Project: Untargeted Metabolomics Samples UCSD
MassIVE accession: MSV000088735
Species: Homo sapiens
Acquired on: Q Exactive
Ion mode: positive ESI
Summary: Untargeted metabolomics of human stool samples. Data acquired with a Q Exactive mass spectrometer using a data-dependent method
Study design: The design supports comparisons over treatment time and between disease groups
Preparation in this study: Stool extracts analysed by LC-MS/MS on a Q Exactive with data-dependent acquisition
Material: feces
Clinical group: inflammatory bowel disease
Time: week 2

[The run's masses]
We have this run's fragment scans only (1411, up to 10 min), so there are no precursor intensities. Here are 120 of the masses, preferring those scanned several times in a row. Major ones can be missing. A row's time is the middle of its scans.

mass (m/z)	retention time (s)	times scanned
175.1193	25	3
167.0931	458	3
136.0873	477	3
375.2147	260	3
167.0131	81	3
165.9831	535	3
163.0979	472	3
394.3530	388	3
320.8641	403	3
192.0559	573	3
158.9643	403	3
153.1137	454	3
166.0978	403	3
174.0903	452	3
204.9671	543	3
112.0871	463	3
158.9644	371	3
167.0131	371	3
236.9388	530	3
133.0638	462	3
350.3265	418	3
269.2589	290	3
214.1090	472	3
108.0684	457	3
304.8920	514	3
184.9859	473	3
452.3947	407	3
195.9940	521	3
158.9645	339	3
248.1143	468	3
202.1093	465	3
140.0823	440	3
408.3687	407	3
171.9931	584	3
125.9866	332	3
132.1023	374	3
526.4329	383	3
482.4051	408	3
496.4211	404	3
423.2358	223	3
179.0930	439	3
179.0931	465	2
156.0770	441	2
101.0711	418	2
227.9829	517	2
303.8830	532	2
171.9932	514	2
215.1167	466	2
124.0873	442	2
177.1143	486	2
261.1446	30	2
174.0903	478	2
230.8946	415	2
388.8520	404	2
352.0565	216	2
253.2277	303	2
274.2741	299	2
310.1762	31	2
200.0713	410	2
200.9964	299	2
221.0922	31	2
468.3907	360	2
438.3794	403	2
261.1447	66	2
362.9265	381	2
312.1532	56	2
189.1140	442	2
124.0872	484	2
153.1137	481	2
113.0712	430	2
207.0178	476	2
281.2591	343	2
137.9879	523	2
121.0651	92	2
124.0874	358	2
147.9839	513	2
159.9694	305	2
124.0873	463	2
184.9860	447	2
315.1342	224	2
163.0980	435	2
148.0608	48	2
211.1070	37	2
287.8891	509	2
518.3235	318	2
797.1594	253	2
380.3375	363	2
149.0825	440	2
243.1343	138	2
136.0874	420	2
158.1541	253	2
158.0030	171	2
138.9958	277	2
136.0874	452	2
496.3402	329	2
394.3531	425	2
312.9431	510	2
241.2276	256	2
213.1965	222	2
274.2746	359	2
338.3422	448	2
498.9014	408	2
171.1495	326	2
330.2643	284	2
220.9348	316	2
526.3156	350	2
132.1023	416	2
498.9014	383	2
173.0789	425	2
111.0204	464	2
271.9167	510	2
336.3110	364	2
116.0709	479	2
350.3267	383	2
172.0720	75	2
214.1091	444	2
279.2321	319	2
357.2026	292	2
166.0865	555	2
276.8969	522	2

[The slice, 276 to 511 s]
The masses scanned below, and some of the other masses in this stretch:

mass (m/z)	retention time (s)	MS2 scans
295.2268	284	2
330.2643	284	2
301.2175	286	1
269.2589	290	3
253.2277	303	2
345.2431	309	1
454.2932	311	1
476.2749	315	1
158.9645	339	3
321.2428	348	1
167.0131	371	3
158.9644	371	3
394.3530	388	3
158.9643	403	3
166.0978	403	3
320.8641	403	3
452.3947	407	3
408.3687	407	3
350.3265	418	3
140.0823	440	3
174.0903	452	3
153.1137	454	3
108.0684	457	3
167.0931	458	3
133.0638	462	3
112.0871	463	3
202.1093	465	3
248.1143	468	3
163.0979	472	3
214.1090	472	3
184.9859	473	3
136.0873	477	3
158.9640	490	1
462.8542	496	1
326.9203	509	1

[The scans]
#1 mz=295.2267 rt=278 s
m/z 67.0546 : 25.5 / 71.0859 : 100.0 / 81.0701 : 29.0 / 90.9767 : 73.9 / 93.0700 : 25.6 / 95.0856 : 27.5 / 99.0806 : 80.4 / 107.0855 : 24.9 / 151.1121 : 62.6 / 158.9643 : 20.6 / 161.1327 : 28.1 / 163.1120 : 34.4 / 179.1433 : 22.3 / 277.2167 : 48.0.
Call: Composition C18H31O3+; not identified further. Estimated probability 1.00.

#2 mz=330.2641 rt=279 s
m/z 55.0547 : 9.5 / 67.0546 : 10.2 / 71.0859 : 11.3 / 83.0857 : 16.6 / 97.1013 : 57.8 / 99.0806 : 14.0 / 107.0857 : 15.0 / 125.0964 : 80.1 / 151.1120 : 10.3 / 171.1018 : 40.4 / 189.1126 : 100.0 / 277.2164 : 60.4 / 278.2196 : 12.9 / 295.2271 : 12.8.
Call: Assigned ions: 277.2164 C18H29O2+, 189.1126 C9H17O4+, 125.0964 C8H13O+, 97.1013 C7H13+. Likely formula C18H32O4 ([M+NH4]+, ion C18H36NO4+). Estimated probability 0.98. Likely class: Fatty Acyls.

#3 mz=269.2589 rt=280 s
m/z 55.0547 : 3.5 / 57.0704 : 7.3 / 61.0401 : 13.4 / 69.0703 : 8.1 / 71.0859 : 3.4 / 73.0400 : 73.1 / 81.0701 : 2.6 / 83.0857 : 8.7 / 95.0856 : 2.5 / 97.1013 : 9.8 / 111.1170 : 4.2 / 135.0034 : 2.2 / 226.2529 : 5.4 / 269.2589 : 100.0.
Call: Fragments: 97.1013 C7H13+, 73.0400 C2H5N2O+. Likely formula C16H32N2O ([M+H]+, ion C16H33N2O+). Estimated probability 0.81.

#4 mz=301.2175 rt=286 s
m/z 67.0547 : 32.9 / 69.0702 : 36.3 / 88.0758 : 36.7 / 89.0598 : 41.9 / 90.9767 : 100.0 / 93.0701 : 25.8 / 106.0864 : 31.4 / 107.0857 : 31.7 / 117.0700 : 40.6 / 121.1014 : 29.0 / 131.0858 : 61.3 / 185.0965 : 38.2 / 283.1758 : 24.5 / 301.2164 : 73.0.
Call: Fragments: 185.0965 C13H13O+, 131.0858 C10H11+, 117.0700 C9H9+, 69.0702 C5H9+. Tentative composition C20H29O2+. Estimated probability 0.62.

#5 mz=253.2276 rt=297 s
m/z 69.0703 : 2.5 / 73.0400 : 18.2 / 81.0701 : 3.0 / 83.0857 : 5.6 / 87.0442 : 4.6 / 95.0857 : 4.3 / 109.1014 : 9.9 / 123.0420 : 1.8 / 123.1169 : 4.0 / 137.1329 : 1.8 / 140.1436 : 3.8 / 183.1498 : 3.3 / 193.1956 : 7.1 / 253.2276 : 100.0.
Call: Peaks explained: 109.1014 C8H13+, 73.0400 C2H5N2O+. Composition C15H29N2O+; not identified further. Estimated probability 0.97.

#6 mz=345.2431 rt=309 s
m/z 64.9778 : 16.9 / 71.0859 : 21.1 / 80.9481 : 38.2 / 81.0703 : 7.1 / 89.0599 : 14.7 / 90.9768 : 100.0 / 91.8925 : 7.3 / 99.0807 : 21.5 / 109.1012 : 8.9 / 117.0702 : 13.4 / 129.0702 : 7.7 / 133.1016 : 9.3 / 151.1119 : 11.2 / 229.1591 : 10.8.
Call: Assigned product ions: 99.0807 C6H11O+, 71.0859 C5H11+. Tentative composition C22H33O3+. Much of the strong signal is not assigned to this ion.

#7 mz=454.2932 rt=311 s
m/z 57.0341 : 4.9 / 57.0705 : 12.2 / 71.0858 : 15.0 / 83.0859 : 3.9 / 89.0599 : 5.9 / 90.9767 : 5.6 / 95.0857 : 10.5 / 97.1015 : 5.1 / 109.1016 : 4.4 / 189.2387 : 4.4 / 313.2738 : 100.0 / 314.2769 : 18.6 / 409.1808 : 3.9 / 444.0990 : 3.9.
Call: LPE 16:0, C21H44NO7P, [M+H]+; lysophosphatidylethanolamine by its class-specific fragments. Branching and the place of the chain on the backbone are not determined.

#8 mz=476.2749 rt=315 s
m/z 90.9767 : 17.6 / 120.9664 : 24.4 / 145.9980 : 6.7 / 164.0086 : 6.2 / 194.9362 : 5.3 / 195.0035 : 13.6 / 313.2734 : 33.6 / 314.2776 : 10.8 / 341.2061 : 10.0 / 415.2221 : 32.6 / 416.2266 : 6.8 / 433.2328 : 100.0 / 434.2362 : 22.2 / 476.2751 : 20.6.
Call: Comes out with scan 7, and together they fit one molecule, C21H44NO7P, as [M+H]+ there and [M+Na]+ here. That would make the ion C21H44NNaO7P+.

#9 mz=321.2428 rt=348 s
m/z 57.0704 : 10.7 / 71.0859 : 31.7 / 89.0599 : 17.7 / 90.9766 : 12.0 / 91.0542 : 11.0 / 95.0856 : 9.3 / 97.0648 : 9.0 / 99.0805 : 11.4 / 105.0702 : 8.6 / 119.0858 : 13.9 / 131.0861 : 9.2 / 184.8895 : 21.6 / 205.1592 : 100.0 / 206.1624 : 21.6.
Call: Likely formula C20H32O3 ([M+H]+, ion C20H33O3+). Estimated probability 0.82.
Possible structures for C20H32O3 [M+H]+ (probability): CCC(C)(C)C(=O)OC1(C2=CCCCC2)CCC2C(O)CCC21 30%; CCC(C)(C)C(=O)OC1(C2=C(C)CCC2)CC2CCCC2C1O 9%; CCC(C)(C)C(=O)OC1(C2=CCC(C)CC2)CC2(O)CCC1C2 8%; 2-(4-oxo-1-adamantyl)butan-2-yl 2,2-dimethylbutanoate, CCC(C)(C)C(=O)OC(C)(CC)C12CC3CC(C1)C(=O)C(C3)C2 5%; not listed 48%

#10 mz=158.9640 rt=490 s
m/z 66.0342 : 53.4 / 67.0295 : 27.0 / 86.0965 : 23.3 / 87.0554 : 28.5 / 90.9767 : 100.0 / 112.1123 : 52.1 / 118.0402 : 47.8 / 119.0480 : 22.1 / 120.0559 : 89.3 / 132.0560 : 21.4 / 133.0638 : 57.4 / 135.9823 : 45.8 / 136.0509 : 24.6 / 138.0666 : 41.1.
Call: Reads as salt cluster ion. A better scan would help confirm this. Estimated probability 0.78.

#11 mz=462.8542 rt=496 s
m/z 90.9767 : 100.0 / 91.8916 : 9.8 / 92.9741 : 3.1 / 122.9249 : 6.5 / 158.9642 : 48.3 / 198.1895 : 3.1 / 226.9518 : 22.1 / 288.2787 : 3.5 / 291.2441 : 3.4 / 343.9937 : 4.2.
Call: Likely salt cluster ion: C4H8O10Cl2Na6K+. Estimated probability 0.87.

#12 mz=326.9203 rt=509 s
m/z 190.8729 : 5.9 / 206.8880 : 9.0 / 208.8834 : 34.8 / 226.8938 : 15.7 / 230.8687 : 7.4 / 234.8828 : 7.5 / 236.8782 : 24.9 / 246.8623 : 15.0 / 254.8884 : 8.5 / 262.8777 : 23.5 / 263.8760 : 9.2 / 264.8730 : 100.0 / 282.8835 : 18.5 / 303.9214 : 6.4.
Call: Reads as inorganic or metal-containing ion. Estimated probability 0.80.

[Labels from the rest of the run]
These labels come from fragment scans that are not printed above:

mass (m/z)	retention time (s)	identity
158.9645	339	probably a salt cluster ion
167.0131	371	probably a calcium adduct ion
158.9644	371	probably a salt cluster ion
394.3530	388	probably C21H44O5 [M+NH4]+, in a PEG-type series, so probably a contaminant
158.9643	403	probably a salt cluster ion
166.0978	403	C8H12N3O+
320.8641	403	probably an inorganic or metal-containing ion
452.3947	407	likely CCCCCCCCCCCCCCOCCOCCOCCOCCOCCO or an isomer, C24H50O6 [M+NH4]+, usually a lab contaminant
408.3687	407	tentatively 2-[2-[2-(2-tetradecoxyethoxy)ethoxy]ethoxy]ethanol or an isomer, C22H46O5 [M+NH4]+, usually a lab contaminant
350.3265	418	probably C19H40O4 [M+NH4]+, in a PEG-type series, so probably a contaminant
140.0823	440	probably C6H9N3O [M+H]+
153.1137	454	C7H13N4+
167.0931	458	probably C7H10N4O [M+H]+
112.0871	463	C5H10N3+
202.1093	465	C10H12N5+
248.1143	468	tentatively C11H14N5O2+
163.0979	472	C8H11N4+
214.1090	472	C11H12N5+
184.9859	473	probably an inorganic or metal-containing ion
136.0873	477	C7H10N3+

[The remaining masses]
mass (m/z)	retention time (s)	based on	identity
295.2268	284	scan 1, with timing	probably [M+H-H2O]+ of the molecule that gives 330.2643 (C18H32O4)
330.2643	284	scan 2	probably C18H32O4 [M+NH4]+
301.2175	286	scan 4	tentatively C20H29O2+
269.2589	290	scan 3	probably C16H32N2O [M+H]+
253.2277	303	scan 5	C15H29N2O+
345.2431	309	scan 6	tentatively C22H33O3+ (the spectrum may be mixed)
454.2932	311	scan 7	LPE 16:0, C21H44NO7P [M+H]+
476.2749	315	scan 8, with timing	probably [M+Na]+ of the molecule that gives 454.2932 (LPE 16:0)
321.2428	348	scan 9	probably C20H32O3 [M+H]+
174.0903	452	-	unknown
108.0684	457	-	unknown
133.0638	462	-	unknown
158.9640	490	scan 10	probably a salt cluster ion
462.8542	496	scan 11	probably a salt cluster ion
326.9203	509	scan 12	probably an inorganic or metal-containing ion

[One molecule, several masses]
- At 284 s, 2 masses probably come from one molecule, C18H32O4: 330.2643 [M+NH4]+ and 295.2268 [M+H-H2O]+.
- At 311 s, 2 masses probably come from one molecule, LPE 16:0 (C21H44NO7P): 454.2932 [M+H]+ and 476.2749 [M+Na]+.